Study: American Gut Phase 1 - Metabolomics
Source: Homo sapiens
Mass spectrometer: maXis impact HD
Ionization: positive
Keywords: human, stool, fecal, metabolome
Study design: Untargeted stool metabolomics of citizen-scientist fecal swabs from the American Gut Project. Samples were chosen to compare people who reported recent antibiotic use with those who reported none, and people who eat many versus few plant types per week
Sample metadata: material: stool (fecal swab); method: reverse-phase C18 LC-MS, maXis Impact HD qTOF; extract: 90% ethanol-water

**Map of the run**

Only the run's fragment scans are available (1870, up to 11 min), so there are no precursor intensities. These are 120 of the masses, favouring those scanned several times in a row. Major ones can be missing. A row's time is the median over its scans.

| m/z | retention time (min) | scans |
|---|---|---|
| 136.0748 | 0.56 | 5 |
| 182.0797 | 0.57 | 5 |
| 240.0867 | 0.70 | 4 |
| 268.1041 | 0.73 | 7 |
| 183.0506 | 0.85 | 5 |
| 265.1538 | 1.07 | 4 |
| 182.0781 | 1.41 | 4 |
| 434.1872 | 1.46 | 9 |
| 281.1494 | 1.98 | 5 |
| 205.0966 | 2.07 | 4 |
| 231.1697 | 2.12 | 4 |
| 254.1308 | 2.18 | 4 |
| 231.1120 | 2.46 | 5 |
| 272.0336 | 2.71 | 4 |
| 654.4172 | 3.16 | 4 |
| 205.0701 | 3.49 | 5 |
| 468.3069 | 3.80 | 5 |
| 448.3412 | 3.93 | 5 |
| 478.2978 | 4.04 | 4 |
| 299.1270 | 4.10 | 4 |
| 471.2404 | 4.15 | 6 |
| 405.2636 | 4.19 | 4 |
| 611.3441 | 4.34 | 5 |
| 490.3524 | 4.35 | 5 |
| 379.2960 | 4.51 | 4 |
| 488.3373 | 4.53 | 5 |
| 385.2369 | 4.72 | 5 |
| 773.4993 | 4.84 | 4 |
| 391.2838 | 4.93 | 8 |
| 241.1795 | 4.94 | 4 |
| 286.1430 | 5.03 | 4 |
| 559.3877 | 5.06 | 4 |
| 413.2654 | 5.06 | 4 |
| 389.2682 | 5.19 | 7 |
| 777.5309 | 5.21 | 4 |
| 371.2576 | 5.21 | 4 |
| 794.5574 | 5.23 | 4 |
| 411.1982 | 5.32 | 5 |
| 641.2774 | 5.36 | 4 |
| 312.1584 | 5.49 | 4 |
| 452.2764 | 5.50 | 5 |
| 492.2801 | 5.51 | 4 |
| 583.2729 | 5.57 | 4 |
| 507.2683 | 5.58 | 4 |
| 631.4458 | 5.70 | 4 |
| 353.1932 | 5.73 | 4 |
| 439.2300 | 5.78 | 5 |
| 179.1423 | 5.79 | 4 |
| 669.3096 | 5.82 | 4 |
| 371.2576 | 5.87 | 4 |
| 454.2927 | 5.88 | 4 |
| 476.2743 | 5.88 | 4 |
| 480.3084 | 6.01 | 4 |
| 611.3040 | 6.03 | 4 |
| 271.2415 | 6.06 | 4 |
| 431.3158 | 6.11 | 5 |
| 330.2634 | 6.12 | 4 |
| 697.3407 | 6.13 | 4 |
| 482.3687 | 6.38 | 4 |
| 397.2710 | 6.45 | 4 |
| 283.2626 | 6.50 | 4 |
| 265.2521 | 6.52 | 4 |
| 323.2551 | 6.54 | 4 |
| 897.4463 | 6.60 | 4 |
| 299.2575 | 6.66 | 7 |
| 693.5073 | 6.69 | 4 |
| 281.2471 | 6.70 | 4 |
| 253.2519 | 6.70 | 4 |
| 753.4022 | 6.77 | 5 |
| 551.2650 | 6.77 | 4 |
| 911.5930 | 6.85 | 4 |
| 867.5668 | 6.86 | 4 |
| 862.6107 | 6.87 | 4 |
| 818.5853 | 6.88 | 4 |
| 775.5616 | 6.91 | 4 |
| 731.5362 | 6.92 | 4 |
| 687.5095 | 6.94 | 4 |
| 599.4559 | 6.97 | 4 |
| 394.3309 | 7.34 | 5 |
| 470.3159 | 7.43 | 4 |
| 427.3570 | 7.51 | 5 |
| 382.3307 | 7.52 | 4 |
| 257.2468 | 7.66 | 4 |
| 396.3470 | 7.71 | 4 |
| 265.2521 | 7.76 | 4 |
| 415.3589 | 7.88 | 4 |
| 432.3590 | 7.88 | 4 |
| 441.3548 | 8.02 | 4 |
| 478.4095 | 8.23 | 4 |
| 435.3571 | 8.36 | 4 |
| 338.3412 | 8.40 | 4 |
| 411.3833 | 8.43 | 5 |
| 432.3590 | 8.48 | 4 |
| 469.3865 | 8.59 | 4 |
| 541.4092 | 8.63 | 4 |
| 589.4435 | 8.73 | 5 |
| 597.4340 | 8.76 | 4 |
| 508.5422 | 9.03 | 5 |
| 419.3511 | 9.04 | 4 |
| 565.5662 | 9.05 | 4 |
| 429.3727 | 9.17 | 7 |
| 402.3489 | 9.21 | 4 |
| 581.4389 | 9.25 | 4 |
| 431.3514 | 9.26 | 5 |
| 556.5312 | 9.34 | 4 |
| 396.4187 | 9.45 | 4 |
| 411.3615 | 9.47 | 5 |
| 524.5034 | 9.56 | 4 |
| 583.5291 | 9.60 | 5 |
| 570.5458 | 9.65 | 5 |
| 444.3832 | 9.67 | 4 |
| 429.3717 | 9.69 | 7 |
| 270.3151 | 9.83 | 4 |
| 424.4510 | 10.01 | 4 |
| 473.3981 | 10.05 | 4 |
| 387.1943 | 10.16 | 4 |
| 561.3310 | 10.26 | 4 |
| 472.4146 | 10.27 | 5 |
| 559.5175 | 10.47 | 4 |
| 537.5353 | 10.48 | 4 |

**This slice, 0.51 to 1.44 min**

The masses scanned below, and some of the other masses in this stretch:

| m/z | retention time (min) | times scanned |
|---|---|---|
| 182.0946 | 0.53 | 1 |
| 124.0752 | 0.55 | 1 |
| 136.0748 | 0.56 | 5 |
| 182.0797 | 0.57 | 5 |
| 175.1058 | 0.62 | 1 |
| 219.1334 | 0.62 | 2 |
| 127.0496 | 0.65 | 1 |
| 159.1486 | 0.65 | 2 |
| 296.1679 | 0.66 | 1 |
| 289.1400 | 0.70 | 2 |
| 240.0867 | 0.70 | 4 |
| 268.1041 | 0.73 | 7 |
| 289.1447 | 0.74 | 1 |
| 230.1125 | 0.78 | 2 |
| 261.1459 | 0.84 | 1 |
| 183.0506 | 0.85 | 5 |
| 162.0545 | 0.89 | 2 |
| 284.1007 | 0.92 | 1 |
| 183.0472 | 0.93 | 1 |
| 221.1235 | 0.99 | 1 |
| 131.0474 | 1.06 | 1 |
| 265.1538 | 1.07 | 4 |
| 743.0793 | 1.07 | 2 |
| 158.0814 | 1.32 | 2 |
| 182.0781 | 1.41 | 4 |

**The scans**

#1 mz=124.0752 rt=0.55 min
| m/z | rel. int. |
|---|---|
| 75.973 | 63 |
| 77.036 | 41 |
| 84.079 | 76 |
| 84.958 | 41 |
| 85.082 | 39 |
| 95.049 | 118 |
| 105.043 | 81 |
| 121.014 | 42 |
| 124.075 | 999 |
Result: Tentatively 2-Hydroxybenzylamine, NCc1ccccc1O (C7H9NO, [M+H]+).

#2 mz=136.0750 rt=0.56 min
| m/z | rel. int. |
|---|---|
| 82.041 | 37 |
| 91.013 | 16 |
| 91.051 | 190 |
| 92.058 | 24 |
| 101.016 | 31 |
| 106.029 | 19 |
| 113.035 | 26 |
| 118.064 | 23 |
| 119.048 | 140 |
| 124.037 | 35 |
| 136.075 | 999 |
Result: Neutral losses: NH3 to 119.048, H2O to 118.064. Peaks explained: 119.048 C8H7O+, 118.064 C8H8N+. The ion is C8H10NO+. May be an in-source fragment.

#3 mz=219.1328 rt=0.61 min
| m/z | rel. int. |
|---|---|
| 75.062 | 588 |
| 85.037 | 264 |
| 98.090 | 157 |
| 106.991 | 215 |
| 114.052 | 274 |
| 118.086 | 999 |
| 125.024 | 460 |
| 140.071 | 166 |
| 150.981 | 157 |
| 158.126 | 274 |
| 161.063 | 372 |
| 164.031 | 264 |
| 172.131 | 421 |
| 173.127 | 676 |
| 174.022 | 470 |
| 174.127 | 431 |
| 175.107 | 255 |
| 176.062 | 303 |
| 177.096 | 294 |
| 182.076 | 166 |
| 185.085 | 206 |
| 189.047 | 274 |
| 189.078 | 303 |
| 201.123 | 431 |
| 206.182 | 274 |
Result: Neutral losses: CH2O2 to 173.127. Low-mass fragments fit 118.086 C5H12NO2+. No formula scored well. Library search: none.

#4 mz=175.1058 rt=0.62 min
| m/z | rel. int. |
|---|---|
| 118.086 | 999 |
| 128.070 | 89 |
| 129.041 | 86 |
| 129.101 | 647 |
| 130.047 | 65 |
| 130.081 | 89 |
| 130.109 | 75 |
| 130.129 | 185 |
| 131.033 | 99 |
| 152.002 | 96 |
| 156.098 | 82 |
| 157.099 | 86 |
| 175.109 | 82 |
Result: Neutral losses: CH2O2 to 129.101. Assigned ions: 129.101 C6H13N2O+, 128.070 C6H10NO2+, 118.086 C5H12NO2+. Tentatively Gly-Val, CC(C)C(NC(=O)CN)C(=O)O or a related isomer (C7H14N2O3, [M+H]+).

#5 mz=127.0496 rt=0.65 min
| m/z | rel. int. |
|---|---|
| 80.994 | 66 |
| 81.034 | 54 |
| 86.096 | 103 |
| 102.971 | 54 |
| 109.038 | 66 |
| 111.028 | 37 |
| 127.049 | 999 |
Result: Neutral losses: H2O to 109.038. Ion C5H7N2O2+, likely [M+H]+ of C5H6N2O2; structure open.

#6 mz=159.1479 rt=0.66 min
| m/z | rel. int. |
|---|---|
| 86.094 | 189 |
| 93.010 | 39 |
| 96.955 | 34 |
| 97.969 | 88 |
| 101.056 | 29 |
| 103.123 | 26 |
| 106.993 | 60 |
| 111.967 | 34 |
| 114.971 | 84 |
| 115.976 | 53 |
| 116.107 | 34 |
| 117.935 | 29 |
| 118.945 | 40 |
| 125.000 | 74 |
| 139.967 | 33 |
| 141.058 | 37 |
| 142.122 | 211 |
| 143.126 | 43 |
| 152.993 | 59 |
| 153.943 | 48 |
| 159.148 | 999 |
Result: Best ion formula, uncertain: C8H19N2O+. A better scan would help confirm this.

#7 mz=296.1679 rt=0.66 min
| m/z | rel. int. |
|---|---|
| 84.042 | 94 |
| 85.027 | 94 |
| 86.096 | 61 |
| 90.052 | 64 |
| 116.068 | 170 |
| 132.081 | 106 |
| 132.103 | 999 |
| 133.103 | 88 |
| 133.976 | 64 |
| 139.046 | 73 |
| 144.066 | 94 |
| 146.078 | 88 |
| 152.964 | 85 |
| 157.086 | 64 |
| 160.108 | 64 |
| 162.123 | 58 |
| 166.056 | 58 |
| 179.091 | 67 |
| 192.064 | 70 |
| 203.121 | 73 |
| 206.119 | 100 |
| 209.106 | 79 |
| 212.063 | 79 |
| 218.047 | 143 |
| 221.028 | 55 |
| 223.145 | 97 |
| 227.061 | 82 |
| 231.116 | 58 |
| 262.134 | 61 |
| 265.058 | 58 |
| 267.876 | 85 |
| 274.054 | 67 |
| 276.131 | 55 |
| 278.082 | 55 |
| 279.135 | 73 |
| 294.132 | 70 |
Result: Best ion formula, uncertain: C12H26NO7+. A better scan would help confirm this.

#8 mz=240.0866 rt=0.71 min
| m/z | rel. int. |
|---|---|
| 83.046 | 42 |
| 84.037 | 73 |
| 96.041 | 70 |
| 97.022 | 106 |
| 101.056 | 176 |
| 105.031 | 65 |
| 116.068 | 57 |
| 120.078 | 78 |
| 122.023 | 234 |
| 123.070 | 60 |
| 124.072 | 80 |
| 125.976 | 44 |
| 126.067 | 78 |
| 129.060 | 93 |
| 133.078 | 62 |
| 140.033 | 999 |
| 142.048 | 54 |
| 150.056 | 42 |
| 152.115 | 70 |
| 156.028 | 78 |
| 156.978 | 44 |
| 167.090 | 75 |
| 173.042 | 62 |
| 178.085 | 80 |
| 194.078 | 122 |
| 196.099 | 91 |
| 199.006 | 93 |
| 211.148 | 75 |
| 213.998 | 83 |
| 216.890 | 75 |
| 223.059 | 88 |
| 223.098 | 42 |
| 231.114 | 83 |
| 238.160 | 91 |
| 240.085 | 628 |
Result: Peaks explained: 140.033 C6H6NO3+, 122.023 C6H4NO2+. Ion C11H14NO5+, likely [M+H]+ of C11H13NO5; structure open.

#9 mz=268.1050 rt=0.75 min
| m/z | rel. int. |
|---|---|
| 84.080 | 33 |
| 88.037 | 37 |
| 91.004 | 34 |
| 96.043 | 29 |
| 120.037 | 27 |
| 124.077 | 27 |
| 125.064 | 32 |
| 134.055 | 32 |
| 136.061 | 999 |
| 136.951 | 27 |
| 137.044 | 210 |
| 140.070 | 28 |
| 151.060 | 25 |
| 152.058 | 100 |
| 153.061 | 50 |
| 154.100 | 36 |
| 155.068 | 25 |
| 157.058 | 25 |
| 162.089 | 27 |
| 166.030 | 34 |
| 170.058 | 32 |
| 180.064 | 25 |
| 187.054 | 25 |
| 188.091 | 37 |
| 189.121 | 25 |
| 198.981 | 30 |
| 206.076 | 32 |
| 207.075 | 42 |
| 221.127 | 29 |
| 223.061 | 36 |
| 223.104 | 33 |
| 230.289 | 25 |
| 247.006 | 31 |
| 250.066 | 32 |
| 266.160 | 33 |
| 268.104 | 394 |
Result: Neutral losses: C5H8O4 to 136.061. Fragments: 137.044 C5H5N4O+, 136.061 C5H6N5+. Ion C10H14N5O4+, likely [M+H]+ of C10H13N5O4; structure open. Likely class: Purine nucleosides.
Structure candidates for C10H13N5O4 [M+H]+, most likely first:
  10% Adenosine, Nc1ncnc2c1ncn2C1OC(CO)C(O)C1O
  3% 2-(hydroxymethyl)-5-(2-imino-1H-purin-9-yl)oxolane-3,4-diol, N=c1nc2c(c[nH]1)ncn2C1OC(CO)C(O)C1O
  87% not listed

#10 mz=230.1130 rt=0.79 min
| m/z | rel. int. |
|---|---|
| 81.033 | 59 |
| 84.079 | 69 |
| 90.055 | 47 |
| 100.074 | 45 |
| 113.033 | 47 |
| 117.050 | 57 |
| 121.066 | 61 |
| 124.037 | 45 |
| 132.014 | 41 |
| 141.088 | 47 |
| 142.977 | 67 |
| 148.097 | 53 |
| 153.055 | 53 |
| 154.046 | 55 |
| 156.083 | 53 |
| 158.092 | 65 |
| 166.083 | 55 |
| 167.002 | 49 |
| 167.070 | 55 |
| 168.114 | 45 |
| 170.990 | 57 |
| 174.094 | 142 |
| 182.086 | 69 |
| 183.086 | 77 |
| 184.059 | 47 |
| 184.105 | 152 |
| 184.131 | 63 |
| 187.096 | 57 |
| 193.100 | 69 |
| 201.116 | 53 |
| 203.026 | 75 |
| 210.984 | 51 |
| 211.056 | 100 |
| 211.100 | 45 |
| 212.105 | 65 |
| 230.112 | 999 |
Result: Best ion formula, uncertain: C9H16N3O4+. Another ion of the same compound would help confirm this.

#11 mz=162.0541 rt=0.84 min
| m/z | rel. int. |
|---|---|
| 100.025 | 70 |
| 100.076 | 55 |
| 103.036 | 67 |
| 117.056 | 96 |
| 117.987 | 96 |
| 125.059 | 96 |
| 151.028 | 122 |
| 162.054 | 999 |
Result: Best ion formula, uncertain: C9H8NO2+. A better scan would help confirm this.

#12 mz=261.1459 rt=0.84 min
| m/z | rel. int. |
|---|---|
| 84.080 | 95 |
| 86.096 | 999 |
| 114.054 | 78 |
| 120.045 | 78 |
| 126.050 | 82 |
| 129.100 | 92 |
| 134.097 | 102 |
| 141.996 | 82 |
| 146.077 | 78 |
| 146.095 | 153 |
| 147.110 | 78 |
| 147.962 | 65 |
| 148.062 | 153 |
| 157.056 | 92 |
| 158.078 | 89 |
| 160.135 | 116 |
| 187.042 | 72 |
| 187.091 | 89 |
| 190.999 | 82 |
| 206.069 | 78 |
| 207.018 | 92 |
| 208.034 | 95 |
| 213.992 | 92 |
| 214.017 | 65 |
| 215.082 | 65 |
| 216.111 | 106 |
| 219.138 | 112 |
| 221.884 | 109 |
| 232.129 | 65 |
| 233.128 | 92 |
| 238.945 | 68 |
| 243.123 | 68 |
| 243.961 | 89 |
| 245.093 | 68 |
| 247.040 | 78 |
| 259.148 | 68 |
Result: Ion C11H21N2O5+, likely [M+H]+ of C11H20N2O5; structure open. A better scan would help confirm this.

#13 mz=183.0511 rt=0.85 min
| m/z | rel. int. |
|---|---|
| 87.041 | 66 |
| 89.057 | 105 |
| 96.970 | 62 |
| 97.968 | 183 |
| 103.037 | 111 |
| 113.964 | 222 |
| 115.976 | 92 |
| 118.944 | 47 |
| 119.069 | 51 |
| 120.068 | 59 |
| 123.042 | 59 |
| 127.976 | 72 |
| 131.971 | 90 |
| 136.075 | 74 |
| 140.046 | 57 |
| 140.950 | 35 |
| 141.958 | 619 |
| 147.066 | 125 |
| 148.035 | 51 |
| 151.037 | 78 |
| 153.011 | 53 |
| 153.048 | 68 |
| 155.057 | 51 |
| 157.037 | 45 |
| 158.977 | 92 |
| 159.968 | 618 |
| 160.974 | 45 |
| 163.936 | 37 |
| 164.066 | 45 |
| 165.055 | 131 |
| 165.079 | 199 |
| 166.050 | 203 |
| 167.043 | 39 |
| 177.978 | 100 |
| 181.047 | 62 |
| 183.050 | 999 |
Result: Best ion formula, uncertain: C6H7N4O3+. A better scan would help confirm this. Some main peaks are unassigned, so the spectrum may be mixed.

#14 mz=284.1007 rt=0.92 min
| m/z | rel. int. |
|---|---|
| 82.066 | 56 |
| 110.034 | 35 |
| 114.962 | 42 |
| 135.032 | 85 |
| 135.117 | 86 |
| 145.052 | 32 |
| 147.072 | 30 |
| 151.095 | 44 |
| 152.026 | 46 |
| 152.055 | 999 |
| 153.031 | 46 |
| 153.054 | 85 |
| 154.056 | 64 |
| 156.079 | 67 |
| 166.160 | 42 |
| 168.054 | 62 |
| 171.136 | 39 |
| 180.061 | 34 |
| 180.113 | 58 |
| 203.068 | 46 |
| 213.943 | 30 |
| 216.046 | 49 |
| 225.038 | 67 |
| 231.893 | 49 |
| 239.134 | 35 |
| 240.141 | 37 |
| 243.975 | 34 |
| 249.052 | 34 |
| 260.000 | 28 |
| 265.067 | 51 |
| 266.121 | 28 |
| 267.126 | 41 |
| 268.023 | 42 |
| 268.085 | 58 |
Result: Ion C10H14N5O5+, likely [M+H]+ of C10H13N5O5; structure open. A better scan would help confirm this.
Structure candidates for C10H13N5O5 [M+H]+, most likely first:
  8% Guanosine, Nc1nc2c(ncn2C2OC(CO)C(O)C2O)c(=O)[nH]1
  3% Nc1[nH]c(=O)nc2c1ncn2C1(O)C(O)COC1CO
  89% not listed

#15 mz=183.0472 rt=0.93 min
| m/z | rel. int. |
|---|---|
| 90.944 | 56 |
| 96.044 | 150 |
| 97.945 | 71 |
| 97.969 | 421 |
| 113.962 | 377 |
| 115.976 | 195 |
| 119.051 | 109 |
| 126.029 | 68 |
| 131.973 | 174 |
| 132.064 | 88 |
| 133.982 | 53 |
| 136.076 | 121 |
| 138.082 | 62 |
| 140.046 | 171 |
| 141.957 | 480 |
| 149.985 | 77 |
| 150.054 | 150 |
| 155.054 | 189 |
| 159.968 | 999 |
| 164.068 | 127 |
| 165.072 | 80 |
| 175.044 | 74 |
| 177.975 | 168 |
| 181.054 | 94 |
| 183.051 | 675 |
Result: Low-mass fragments fit 132.064 C5H10NO3+. No formula scored well. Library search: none.

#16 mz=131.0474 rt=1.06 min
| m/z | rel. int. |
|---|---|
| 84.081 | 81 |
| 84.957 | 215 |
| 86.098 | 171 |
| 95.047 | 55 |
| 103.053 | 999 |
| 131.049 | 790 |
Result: Neutral losses: CO to 103.053. Low-mass fragments fit 103.053 C8H7+. No formula scored well. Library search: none.

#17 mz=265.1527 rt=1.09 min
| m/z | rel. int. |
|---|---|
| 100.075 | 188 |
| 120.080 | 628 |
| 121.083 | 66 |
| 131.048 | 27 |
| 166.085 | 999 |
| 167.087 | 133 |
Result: Assigned product ions: 166.085 C9H12NO2+, 120.080 C8H10N+, 100.075 C5H10NO+. Tentatively 2-(5-aminopentanoylamino)-3-phenylpropanoic acid, NCCCCC(=O)NC(Cc1ccccc1)C(=O)O or a related isomer (C14H20N2O3, [M+H]+). Likely class: Carboxylic acids and derivatives.
Structure candidates for C14H20N2O3 [M+H]+, most likely first:
  24% 2-(5-aminopentanoylamino)-3-phenylpropanoic acid, NCCCCC(=O)NC(Cc1ccccc1)C(=O)O
  11% 2-(4-aminopentanoylamino)-3-phenylpropanoic acid, CC(N)CCC(=O)NC(Cc1ccccc1)C(=O)O
  4% 2-[(4-amino-2-methylbutanoyl)amino]-3-phenylpropanoic acid, CC(CCN)C(=O)NC(Cc1ccccc1)C(=O)O
  61% not listed

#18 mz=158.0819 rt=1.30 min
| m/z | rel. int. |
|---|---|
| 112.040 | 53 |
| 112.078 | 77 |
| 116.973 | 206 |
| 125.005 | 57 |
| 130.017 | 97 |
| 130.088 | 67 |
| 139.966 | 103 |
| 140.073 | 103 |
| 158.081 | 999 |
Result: Neutral losses: C2H6O to 112.040. Best ion formula, uncertain: C7H12NO3+. A better scan would help confirm this.

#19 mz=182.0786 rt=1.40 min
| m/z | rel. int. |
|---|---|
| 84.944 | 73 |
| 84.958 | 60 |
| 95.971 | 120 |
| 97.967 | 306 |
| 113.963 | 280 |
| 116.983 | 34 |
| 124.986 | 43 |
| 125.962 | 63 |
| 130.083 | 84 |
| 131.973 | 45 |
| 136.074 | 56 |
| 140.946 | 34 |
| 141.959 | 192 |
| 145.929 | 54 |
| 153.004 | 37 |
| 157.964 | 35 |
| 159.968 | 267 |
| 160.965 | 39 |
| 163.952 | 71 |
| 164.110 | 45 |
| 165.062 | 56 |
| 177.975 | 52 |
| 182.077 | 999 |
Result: Likely inorganic or metal-containing ion. A better scan would help confirm this.

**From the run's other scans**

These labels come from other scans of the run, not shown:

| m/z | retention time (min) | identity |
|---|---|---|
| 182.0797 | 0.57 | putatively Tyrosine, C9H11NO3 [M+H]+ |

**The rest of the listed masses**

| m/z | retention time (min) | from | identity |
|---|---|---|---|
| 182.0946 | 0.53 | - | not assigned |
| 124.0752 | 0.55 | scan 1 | tentatively 2-Hydroxybenzylamine, C7H9NO [M+H]+ |
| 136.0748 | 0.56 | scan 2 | probably C8H10NO+ |
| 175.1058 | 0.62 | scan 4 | tentatively Gly-Val or an isomer, C7H14N2O3 [M+H]+ |
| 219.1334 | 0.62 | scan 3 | not assigned |
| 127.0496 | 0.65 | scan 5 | probably C5H6N2O2 [M+H]+ |
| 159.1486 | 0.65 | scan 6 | tentatively C8H19N2O+ |
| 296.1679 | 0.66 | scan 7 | tentatively C12H26NO7+ |
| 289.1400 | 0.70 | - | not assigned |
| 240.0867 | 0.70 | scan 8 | probably C11H13NO5 [M+H]+ |
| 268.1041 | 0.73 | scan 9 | probably C10H13N5O4 [M+H]+ |
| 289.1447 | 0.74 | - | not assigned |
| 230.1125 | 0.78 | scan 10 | tentatively C9H16N3O4+ |
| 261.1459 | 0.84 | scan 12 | probably C11H20N2O5 [M+H]+ |
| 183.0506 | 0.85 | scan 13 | tentatively C6H7N4O3+ (the spectrum may be mixed) |
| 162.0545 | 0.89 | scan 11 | tentatively C9H8NO2+ |
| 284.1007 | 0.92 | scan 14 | probably C10H13N5O5 [M+H]+ |
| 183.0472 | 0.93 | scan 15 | not assigned |
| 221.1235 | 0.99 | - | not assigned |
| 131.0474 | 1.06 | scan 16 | not assigned |
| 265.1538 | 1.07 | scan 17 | tentatively 2-(5-aminopentanoylamino)-3-phenylpropanoic acid or an isomer, C14H20N2O3 [M+H]+ |
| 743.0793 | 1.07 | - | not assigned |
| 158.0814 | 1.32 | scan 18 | tentatively C7H12NO3+ |
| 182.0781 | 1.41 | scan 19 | probably an inorganic or metal-containing ion |